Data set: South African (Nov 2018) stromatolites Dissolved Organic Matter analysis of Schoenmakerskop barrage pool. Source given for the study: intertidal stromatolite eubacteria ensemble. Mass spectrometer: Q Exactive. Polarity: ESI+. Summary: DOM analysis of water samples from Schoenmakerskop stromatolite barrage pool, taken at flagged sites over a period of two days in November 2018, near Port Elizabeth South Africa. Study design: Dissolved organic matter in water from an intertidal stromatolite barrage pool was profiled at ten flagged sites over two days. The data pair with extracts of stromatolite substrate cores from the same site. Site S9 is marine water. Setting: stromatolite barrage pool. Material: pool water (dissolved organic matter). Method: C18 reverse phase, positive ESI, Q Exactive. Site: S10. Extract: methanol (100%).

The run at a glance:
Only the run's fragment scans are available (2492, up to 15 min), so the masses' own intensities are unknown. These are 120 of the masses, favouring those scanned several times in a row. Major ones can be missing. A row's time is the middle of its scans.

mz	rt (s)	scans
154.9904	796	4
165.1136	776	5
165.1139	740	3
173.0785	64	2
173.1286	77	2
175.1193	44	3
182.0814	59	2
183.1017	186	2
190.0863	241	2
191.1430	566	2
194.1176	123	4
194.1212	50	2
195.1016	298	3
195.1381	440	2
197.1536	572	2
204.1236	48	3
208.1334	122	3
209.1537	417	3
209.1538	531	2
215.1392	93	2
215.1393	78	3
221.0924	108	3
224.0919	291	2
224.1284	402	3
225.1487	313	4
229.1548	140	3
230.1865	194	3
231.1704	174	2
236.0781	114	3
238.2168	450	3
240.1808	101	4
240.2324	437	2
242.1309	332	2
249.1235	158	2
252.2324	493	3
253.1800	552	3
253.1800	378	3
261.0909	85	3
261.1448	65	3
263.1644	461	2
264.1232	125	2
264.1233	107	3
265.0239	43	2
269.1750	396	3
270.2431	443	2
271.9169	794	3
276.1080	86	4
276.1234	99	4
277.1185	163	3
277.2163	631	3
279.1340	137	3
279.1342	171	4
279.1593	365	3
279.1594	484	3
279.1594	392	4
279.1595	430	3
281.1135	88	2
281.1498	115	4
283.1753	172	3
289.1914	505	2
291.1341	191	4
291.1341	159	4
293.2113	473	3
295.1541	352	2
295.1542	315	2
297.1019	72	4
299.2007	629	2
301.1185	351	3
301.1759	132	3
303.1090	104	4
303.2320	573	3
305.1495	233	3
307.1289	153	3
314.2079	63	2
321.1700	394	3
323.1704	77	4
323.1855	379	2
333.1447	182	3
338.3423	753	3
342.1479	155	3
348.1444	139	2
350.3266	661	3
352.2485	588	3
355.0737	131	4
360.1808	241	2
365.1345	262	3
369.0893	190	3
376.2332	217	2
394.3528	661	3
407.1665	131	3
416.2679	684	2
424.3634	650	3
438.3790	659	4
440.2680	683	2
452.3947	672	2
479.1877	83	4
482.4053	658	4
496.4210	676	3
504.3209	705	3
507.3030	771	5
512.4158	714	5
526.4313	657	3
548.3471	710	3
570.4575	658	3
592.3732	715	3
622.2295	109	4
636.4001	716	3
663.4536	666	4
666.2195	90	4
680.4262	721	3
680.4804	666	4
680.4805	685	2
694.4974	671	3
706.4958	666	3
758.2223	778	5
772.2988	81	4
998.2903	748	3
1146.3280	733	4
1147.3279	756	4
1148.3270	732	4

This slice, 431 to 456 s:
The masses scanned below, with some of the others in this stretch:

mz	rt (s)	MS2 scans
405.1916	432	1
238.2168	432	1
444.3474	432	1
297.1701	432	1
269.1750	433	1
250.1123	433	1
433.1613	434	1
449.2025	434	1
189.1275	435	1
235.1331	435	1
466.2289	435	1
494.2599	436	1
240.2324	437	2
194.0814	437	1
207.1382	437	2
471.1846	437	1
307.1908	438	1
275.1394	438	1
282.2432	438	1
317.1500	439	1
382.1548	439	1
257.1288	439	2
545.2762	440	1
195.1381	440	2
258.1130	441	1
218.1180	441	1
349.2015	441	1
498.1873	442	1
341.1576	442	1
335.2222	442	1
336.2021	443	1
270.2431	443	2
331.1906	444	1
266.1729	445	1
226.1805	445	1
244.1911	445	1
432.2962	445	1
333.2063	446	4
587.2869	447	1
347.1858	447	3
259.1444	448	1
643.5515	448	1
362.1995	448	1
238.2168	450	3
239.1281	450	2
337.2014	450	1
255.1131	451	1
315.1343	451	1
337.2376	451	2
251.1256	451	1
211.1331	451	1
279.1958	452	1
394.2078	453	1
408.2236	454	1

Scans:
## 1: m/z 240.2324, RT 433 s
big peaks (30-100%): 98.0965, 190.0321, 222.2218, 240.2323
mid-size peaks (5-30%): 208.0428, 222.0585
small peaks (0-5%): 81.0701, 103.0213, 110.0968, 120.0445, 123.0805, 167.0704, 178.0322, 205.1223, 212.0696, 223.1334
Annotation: Ion formula probably C15H30NO+.
Ranked candidates for C15H29NO [M+H]+:
- 2,4,4-trimethyl-1-(4-methylpiperidin-2-yl)cyclohexan-1-ol, CC1CCNC(C2(O)CCC(C)(C)CC2C)C1: 0.04
- 1-(azepan-2-yl)-2,4,4-trimethylcyclohexan-1-ol, CC1CC(C)(C)CCC1(O)C1CCCCCN1: 0.03
- 4-ethyl-1-(4-methylpiperidin-2-yl)cycloheptan-1-ol, CCC1CCCC(O)(C2CC(C)CCN2)CC1: 0.03
- not listed: 0.90
Assigned peaks:
- m/z 98.0965 C6H12N+
- m/z 123.0805 C8H11O+
- m/z 222.2218 C15H28N+ loss of H2O
- m/z 240.2323 precursor

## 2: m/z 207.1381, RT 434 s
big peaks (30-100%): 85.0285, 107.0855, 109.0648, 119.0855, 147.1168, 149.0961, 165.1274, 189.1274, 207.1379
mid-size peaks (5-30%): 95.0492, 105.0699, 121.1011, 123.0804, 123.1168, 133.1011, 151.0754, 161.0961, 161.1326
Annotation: Composition C13H19O2+; not identified further.
Assigned peaks:
- m/z 85.0285 C4H5O2+
- m/z 95.0492 C6H7O+
- m/z 105.0699 C8H9+
- m/z 107.0855 C8H11+
- m/z 109.0648 C7H9O+ loss of C6H10O
- m/z 119.0855 C9H11+ loss of C4H8O2
- m/z 123.0804 C8H11O+ loss of C5H8O
- m/z 123.1168 C9H15+ loss of C4H4O2
- m/z 147.1168 C11H15+ loss of C2H4O2
- m/z 149.0961 C10H13O+ loss of C3H6O
- m/z 151.0754 C9H11O2+ loss of C4H8
- m/z 161.0961 C11H13O+ loss of C2H6O
- m/z 161.1326 C12H17+ loss of CH2O2
- m/z 165.1274 C11H17O+ loss of C2H2O
- m/z 189.1274 C13H17O+ loss of H2O
- m/z 207.1379 precursor

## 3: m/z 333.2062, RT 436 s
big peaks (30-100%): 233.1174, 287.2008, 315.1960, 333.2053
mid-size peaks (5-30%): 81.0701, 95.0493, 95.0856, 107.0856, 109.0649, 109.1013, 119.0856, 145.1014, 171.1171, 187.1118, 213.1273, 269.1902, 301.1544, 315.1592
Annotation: Ion C20H29O4+, likely [M+H]+ of C20H28O4; structure open.
Ranked candidates for C20H28O4 [M+H]+:
- CC(C)(O)c1ccc2c(c1)C(O)CC1C(C)(C(=O)O)CCCC21C: 0.45
- Clavirolide A, CC1=CCC2(C)CCC3=C(C)C(=O)OC(CC(C)CC(=O)C1)C32O: 0.05
- not listed: 0.50
Assigned peaks:
- m/z 81.0701 C6H9+
- m/z 95.0493 C6H7O+
- m/z 95.0856 C7H11+
- m/z 107.0856 C8H11+
- m/z 109.0649 C7H9O+
- m/z 109.1013 C8H13+
- m/z 119.0856 C9H11+
- m/z 145.1014 C11H13+
- m/z 171.1171 C13H15+
- m/z 187.1118 C13H15O+
- m/z 213.1273 C15H17O+
- m/z 233.1174 C14H17O3+
- m/z 269.1902 C19H25O+ loss of CH2O2 + H2O
- m/z 287.2008 C19H27O2+ loss of CH2O2
- m/z 315.1960 C20H27O3+ loss of H2O
- m/z 333.2053 precursor

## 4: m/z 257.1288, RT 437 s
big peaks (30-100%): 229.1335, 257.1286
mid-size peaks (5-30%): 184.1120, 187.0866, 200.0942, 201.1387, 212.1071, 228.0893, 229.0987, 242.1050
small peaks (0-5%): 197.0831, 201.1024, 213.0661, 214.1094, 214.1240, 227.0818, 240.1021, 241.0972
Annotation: Composition C15H17N2O2+; not identified further.
Assigned peaks:
- m/z 184.1120 C13H14N+ loss of C2H3NO2
- m/z 187.0866 C11H11N2O+ loss of C4H6O
- m/z 201.1024 C12H13N2O+ loss of C3H4O
- m/z 201.1387 C13H17N2+ loss of C2O2
- m/z 212.1071 C14H14NO+ loss of CH3NO
- m/z 213.0661 C12H9N2O2+ loss of C3H8
- m/z 227.0818 C13H11N2O2+ loss of C2H6
- m/z 228.0893 C13H12N2O2+•
- m/z 229.1335 C14H17N2O+ loss of CO
- m/z 240.1021 C15H14NO2+ loss of NH3
- m/z 241.0972 C14H13N2O2+ loss of CH4
- m/z 242.1050 C14H14N2O2+•
- m/z 257.1286 precursor

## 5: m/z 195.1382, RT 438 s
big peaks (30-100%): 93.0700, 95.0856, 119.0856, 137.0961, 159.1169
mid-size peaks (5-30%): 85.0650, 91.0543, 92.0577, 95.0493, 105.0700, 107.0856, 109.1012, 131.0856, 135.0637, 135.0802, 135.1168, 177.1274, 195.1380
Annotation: Composition C12H19O2+; not identified further.
Assigned peaks:
- m/z 85.0650 C5H9O+
- m/z 91.0543 C7H7+
- m/z 93.0700 C7H9+
- m/z 95.0493 C6H7O+
- m/z 95.0856 C7H11+
- m/z 105.0700 C8H9+ loss of C4H10O2
- m/z 107.0856 C8H11+ loss of C4H8O2
- m/z 109.1012 C8H13+ loss of C4H6O2
- m/z 119.0856 C9H11+ loss of C3H8O2
- m/z 131.0856 C10H11+
- m/z 135.0802 C9H11O+ loss of C3H8O
- m/z 135.1168 C10H15+ loss of C2H4O2
- m/z 137.0961 C9H13O+ loss of C3H6O
- m/z 159.1169 C12H15+ loss of 2 H2O
- m/z 177.1274 C12H17O+ loss of H2O
- m/z 195.1380 precursor

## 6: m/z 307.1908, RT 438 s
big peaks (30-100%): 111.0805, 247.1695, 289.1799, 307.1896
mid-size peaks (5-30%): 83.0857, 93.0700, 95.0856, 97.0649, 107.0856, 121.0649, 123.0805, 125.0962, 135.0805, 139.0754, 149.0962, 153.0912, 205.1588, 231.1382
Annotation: Composition C18H27O4+; not identified further.
Assigned peaks:
- m/z 83.0857 C6H11+
- m/z 93.0700 C7H9+
- m/z 95.0856 C7H11+
- m/z 97.0649 C6H9O+
- m/z 107.0856 C8H11+
- m/z 111.0805 C7H11O+
- m/z 121.0649 C8H9O+
- m/z 123.0805 C8H11O+
- m/z 125.0962 C8H13O+
- m/z 135.0805 C9H11O+
- m/z 139.0754 C8H11O2+
- m/z 149.0962 C10H13O+
- m/z 153.0912 C9H13O2+
- m/z 205.1588 C14H21O+
- m/z 231.1382 C15H19O2+ loss of C3H8O2
- m/z 247.1695 C16H23O2+ loss of C2H4O2
- m/z 289.1799 C18H25O3+ loss of H2O
- m/z 307.1896 precursor

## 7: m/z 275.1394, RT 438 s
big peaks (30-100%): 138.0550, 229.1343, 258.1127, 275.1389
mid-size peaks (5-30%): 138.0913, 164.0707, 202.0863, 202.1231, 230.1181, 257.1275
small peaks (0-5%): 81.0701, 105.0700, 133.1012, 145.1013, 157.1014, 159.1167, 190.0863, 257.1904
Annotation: Ion C15H19N2O3+, likely [M+H]+ of C15H18N2O3; structure open.
Assigned peaks:
- m/z 81.0701 C6H9+
- m/z 138.0550 C7H8NO2+
- m/z 138.0913 C8H12NO+
- m/z 145.1013 C11H13+
- m/z 164.0707 C9H10NO2+
- m/z 202.0863 C12H12NO2+ loss of C3H7NO
- m/z 202.1231 C13H16NO+ loss of C2H3NO2
- m/z 229.1343 C14H17N2O+ loss of CH2O2
- m/z 230.1181 C14H16NO2+ loss of CH3NO
- m/z 257.1275 C15H17N2O2+ loss of H2O
- m/z 258.1127 C15H16NO3+ loss of NH3
- m/z 275.1389 precursor

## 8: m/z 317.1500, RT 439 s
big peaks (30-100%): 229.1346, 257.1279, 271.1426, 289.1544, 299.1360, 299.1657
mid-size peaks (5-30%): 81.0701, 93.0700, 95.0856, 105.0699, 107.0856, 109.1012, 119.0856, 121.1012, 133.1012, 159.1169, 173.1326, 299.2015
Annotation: Composition C17H21N2O4+; not identified further.
Assigned peaks:
- m/z 81.0701 C6H9+
- m/z 93.0700 C7H9+
- m/z 95.0856 C7H11+
- m/z 105.0699 C8H9+
- m/z 107.0856 C8H11+
- m/z 109.1012 C8H13+
- m/z 119.0856 C9H11+
- m/z 159.1169 C12H15+
- m/z 173.1326 C13H17+
- m/z 257.1279 C15H17N2O2+ loss of C2H4O2
- m/z 289.1544 C16H21N2O3+ loss of CO

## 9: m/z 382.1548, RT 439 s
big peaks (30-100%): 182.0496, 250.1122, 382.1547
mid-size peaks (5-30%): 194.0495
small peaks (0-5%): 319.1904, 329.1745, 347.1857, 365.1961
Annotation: Likely CSc1nc(NCC=C(C)C)c2ncn(C3OC(CO)C(O)C3O)c2n1 (C16H23N5O4S, [M+H]+). Class: Purine nucleosides.
Ranked candidates for C16H23N5O4S [M+H]+:
- CSc1nc(NCC=C(C)C)c2ncn(C3OC(CO)C(O)C3O)c2n1: 0.76
- not listed: 0.24
Assigned peaks:
- m/z 182.0496 C6H8N5S+
- m/z 194.0495 C7H8N5S+
- m/z 250.1122 C11H16N5S+ from *n1cnc2c(NCC=C(C)C)nc(SC)nc21
- m/z 382.1547 precursor

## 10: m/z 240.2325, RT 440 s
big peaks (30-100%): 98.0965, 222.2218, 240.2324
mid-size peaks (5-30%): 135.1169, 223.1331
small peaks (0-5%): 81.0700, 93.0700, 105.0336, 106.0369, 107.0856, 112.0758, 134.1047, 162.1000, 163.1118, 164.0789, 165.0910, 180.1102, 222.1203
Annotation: Ion C15H30NO+, likely [M+H]+ of C15H29NO; structure open.
Assigned peaks:
- m/z 98.0965 C6H12N+
- m/z 107.0856 C8H11+
- m/z 222.2218 C15H28N+ loss of H2O
- m/z 240.2324 precursor

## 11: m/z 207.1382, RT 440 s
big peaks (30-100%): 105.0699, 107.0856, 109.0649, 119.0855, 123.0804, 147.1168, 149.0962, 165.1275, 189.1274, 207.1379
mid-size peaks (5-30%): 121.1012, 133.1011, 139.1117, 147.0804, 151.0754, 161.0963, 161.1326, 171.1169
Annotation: Composition C13H19O2+; not identified further.
Assigned peaks:
- m/z 105.0699 C8H9+
- m/z 107.0856 C8H11+
- m/z 109.0649 C7H9O+ loss of C6H10O
- m/z 119.0855 C9H11+ loss of C4H8O2
- m/z 123.0804 C8H11O+ loss of C5H8O
- m/z 139.1117 C9H15O+ loss of C4H4O
- m/z 147.0804 C10H11O+ loss of C3H8O
- m/z 147.1168 C11H15+ loss of C2H4O2
- m/z 149.0962 C10H13O+ loss of C3H6O
- m/z 151.0754 C9H11O2+ loss of C4H8
- m/z 161.0963 C11H13O+ loss of C2H6O
- m/z 161.1326 C12H17+ loss of CH2O2
- m/z 165.1275 C11H17O+ loss of C2H2O
- m/z 171.1169 C13H15+ loss of 2 H2O
- m/z 189.1274 C13H17O+ loss of H2O
- m/z 207.1379 precursor

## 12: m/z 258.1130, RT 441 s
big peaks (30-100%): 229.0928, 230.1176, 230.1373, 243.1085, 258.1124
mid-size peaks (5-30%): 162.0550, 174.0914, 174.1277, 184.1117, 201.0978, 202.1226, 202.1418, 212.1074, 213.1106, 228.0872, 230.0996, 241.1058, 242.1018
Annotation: Ion formula probably C15H16NO3+. A better scan would help confirm this.

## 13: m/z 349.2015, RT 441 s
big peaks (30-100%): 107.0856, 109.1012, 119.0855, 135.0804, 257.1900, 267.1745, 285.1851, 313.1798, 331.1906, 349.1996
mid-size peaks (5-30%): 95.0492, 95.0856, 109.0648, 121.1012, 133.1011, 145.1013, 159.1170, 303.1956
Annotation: Ion C20H29O5+, likely [M+H]+ of C20H28O5; structure open.
Assigned peaks:
- m/z 95.0492 C6H7O+
- m/z 95.0856 C7H11+
- m/z 107.0856 C8H11+
- m/z 109.0648 C7H9O+
- m/z 109.1012 C8H13+
- m/z 119.0855 C9H11+
- m/z 135.0804 C9H11O+
- m/z 145.1013 C11H13+
- m/z 159.1170 C12H15+
- m/z 257.1900 C18H25O+ loss of C2H4O4
- m/z 267.1745 C19H23O+
- m/z 285.1851 C19H25O2+ loss of CH2O2 + H2O
- m/z 303.1956 C19H27O3+ loss of CH2O2
- m/z 313.1798 C20H25O3+ loss of 2 H2O
- m/z 331.1906 C20H27O4+ loss of H2O
- m/z 349.1996 precursor

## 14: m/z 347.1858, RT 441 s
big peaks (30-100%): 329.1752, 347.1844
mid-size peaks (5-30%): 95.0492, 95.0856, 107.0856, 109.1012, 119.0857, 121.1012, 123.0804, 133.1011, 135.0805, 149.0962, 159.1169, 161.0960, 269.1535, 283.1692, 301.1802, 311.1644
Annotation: Composition C20H27O5+; not identified further.
Assigned peaks:
- m/z 95.0492 C6H7O+
- m/z 95.0856 C7H11+
- m/z 107.0856 C8H11+
- m/z 109.1012 C8H13+
- m/z 119.0857 C9H11+
- m/z 123.0804 C8H11O+
- m/z 135.0805 C9H11O+
- m/z 149.0962 C10H13O+
- m/z 159.1169 C12H15+
- m/z 161.0960 C11H13O+
- m/z 269.1535 C18H21O2+ loss of C2H6O3
- m/z 283.1692 C19H23O2+ loss of CH2O2 + H2O
- m/z 301.1802 C19H25O3+ loss of CH2O2
- m/z 311.1644 C20H23O3+ loss of 2 H2O
- m/z 329.1752 C20H25O4+ loss of H2O
- m/z 347.1844 precursor

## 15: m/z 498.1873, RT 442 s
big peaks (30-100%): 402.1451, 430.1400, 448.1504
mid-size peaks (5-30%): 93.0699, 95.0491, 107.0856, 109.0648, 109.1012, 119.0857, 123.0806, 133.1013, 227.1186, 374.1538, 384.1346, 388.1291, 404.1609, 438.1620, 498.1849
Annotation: Small ions: 123.0806 C8H11O+, 119.0857 C9H11+, 109.1012 C8H13+, 109.0648 C7H9O+, 107.0856 C8H11+, 95.0491 C6H7O+, 93.0699 C7H9+. Formula candidates: C25H28N3O8+ 0.45.

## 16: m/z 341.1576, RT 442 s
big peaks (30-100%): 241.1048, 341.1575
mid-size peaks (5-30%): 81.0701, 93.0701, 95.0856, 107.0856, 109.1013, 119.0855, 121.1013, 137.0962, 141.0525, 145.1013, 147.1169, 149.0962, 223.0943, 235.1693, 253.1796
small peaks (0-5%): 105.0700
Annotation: Ion C15H26NaO7+, likely [M+Na]+ of C15H26O7; structure open. A better scan would help confirm this.
Assigned peaks:
- m/z 81.0701 C6H9+
- m/z 93.0701 C7H9+
- m/z 95.0856 C7H11+
- m/z 105.0700 C8H9+
- m/z 107.0856 C8H11+
- m/z 109.1013 C8H13+
- m/z 119.0855 C9H11+
- m/z 137.0962 C9H13O+
- m/z 141.0525 C5H10NaO3+
- m/z 145.1013 C11H13+
- m/z 147.1169 C11H15+
- m/z 149.0962 C10H13O+
- m/z 223.0943 C10H16NaO4+
- m/z 241.1048 C10H18NaO5+
- m/z 341.1575 precursor

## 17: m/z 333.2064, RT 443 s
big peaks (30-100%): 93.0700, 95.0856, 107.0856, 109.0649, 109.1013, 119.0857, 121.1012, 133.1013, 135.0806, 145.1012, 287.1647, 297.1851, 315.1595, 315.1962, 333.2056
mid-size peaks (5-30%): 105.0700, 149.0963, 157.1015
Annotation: Composition C20H29O4+; not identified further.
Assigned peaks:
- m/z 93.0700 C7H9+
- m/z 95.0856 C7H11+
- m/z 105.0700 C8H9+
- m/z 107.0856 C8H11+
- m/z 109.0649 C7H9O+
- m/z 109.1013 C8H13+
- m/z 119.0857 C9H11+
- m/z 135.0806 C9H11O+
- m/z 145.1012 C11H13+
- m/z 149.0963 C10H13O+
- m/z 157.1015 C12H13+
- m/z 287.1647 C18H23O3+ loss of C2H6O
- m/z 297.1851 C20H25O2+ loss of 2 H2O
- m/z 315.1962 C20H27O3+ loss of H2O
- m/z 333.2056 precursor

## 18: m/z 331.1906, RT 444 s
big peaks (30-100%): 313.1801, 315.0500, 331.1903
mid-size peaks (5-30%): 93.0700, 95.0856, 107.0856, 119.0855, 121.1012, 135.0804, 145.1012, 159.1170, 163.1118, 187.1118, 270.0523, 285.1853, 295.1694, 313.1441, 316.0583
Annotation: Composition C20H27O4+; not identified further.
Assigned peaks:
- m/z 93.0700 C7H9+
- m/z 95.0856 C7H11+
- m/z 107.0856 C8H11+
- m/z 119.0855 C9H11+
- m/z 135.0804 C9H11O+
- m/z 145.1012 C11H13+
- m/z 159.1170 C12H15+
- m/z 163.1118 C11H15O+
- m/z 187.1118 C13H15O+
- m/z 285.1853 C19H25O2+ loss of CH2O2
- m/z 295.1694 C20H23O2+ loss of 2 H2O
- m/z 313.1801 C20H25O3+ loss of H2O
- m/z 331.1903 precursor

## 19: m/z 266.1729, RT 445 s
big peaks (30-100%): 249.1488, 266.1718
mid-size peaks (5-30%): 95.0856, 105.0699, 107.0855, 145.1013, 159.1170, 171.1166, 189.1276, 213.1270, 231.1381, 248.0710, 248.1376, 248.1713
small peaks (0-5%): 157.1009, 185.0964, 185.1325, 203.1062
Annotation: Ion formula probably C13H25NNaO3+. This ion alone may not settle the call.

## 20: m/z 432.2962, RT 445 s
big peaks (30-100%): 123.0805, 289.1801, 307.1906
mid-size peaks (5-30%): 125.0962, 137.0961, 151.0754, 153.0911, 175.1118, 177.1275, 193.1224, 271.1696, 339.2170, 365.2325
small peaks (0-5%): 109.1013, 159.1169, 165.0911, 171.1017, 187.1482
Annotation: Ion C22H42NO7+, likely [M+NH4]+ of C22H38O7; structure open.
Ranked candidates for C22H38O7 [M+NH4]+:
- CCC1OC(=O)C(C)C(=O)C(C)CC(C)(OC)CC(C)C(=O)C(C)C(O)C1(C)O: 0.11
- COC1C(C)CC2(CO2)C(=O)C(C)C(O)C(C)C(C)OC(=O)C(C)C(OC)C1C: 0.05
- CCC1OC(=O)C(C)C(O)C(C)C2OC3(OC1(C)C(O)C3C)C(C)CC2(C)OC: 0.04
- not listed: 0.80
Assigned peaks:
- m/z 123.0805 C8H11O+
- m/z 125.0962 C8H13O+
- m/z 137.0961 C9H13O+
- m/z 151.0754 C9H11O2+
- m/z 153.0911 C9H13O2+
- m/z 159.1169 C12H15+
- m/z 175.1118 C12H15O+
- m/z 177.1275 C12H17O+
- m/z 187.1482 C14H19+
- m/z 193.1224 C12H17O2+
- m/z 339.2170 C19H31O5+
- m/z 365.2325 C21H33O5+

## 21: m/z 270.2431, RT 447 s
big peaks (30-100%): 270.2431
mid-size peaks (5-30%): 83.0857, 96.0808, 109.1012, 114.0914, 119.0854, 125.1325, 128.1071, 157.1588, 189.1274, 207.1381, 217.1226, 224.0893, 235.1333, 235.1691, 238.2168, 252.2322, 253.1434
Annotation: Composition C16H32NO2+; not identified further.
Assigned peaks:
- m/z 83.0857 C6H11+
- m/z 96.0808 C6H10N+
- m/z 109.1012 C8H13+
- m/z 114.0914 C6H12NO+
- m/z 119.0854 C9H11+
- m/z 125.1325 C9H17+
- m/z 128.1071 C7H14NO+
- m/z 157.1588 C10H21O+
- m/z 238.2168 C15H28NO+ loss of CH4O
- m/z 252.2322 C16H30NO+ loss of H2O
- m/z 270.2431 precursor

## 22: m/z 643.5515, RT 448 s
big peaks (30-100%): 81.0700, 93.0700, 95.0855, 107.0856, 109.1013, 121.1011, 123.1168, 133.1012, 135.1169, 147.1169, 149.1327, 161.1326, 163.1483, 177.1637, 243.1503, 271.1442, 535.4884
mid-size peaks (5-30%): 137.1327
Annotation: Formula candidates: C38H75O7+ 0.74. Top candidate: [M+H]+ of C38H74O7. Assuming C38H75O7+: peaks explained: 177.1637 C13H21+, 163.1483 C12H19+, 161.1326 C12H17+, 149.1327 C11H17+, 147.1169 C11H15+, 137.1327 C10H17+, 135.1169 C10H15+, 123.1168 C9H15+, 109.1013 C8H13+, 107.0856 C8H11+, 95.0855 C7H11+, 93.0700 C7H9+, 81.0700 C6H9+.

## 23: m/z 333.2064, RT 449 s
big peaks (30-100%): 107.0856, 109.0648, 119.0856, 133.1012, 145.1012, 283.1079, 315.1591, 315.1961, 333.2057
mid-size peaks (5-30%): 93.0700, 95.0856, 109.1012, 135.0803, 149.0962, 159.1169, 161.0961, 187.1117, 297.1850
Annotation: Composition C20H29O4+; not identified further.
Assigned peaks:
- m/z 93.0700 C7H9+
- m/z 95.0856 C7H11+
- m/z 107.0856 C8H11+
- m/z 109.0648 C7H9O+
- m/z 109.1012 C8H13+
- m/z 119.0856 C9H11+
- m/z 135.0803 C9H11O+
- m/z 145.1012 C11H13+
- m/z 149.0962 C10H13O+
- m/z 159.1169 C12H15+
- m/z 161.0961 C11H13O+
- m/z 187.1117 C13H15O+
- m/z 297.1850 C20H25O2+ loss of 2 H2O
- m/z 315.1961 C20H27O3+ loss of H2O
- m/z 333.2057 precursor

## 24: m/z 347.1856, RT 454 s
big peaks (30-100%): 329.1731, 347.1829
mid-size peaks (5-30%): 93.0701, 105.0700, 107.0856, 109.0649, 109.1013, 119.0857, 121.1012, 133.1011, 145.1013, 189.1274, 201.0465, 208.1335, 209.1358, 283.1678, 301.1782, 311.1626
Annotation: Small ions: 145.1013 C11H13+, 119.0857 C9H11+, 109.1013 C8H13+, 109.0649 C7H9O+, 107.0856 C8H11+, 105.0700 C8H9+, 93.0701 C7H9+.

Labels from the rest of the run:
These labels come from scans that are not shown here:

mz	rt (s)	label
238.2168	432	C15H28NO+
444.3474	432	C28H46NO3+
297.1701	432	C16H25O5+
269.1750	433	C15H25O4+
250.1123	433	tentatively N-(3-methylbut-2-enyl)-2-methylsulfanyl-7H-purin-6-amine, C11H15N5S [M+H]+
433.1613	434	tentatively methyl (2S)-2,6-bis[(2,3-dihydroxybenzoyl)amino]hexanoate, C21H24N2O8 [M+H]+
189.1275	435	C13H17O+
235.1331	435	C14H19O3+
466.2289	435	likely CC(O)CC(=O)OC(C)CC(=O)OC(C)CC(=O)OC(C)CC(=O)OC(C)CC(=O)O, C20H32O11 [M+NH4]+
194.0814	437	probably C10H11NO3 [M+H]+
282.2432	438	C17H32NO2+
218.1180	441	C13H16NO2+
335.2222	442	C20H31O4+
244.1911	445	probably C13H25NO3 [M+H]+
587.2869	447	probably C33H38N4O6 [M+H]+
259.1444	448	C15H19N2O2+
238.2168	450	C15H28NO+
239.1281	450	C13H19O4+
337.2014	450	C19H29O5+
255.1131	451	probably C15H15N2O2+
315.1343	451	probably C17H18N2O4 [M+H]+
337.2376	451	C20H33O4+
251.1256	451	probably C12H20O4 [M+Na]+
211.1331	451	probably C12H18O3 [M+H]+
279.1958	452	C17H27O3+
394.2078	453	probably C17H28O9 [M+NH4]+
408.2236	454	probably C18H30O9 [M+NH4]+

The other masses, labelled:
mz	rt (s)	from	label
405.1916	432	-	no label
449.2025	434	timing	probably [M+H]+ of the molecule that gives 466.2289 (C20H32O11)
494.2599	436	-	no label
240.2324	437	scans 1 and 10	probably C15H29NO [M+H]+
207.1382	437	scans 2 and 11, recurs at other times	C13H19O2+ (perhaps background, or a peak's tail)
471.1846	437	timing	probably [M+Na]+ of the molecule that gives 466.2289 (C20H32O11)
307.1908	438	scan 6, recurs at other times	C18H27O4+ (perhaps background, or a peak's tail)
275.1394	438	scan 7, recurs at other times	probably C15H18N2O3 [M+H]+ (perhaps background, or a peak's tail)
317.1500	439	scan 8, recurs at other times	C17H21N2O4+ (perhaps background, or a peak's tail)
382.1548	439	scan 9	likely CSc1nc(NCC=C(C)C)c2ncn(C3OC(CO)C(O)C3O)c2n1, C16H23N5O4S [M+H]+
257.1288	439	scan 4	C15H17N2O2+
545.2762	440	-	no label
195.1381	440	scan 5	C12H19O2+
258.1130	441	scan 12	tentatively C15H16NO3+
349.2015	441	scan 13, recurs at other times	probably C20H28O5 [M+H]+ (perhaps background, or a peak's tail)
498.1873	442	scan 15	no label
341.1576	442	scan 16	probably C15H26O7 [M+Na]+
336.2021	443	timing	probably [M+NH4]+ of the molecule that gives 341.1576 (C15H26O7)
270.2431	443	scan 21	C16H32NO2+
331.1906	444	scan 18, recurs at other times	C20H27O4+ (perhaps background, or a peak's tail)
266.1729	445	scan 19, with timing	probably [M+Na]+ of the molecule that gives 244.1911 (C13H25NO3)
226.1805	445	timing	probably [M+H-H2O]+ of the molecule that gives 244.1911 (C13H25NO3)
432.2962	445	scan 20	probably C22H38O7 [M+NH4]+
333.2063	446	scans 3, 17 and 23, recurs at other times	probably C20H28O4 [M+H]+ (perhaps background, or a peak's tail)
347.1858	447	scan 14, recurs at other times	C20H27O5+ (perhaps background, or a peak's tail)
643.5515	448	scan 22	no label
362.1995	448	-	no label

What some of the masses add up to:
- At 435 s, 3 masses probably come from one molecule, likely CC(O)CC(=O)OC(C)CC(=O)OC(C)CC(=O)OC(C)CC(=O)OC(C)CC(=O)O (C20H32O11): 466.2289 [M+NH4]+, 449.2025 [M+H]+ and 471.1846 [M+Na]+.
- At 442 s, 2 masses probably come from one molecule, C15H26O7: 341.1576 [M+Na]+ and 336.2021 [M+NH4]+.
- At 445 s, 3 masses probably come from one molecule, C13H25NO3: 244.1911 [M+H]+, 266.1729 [M+Na]+ and 226.1805 [M+H-H2O]+.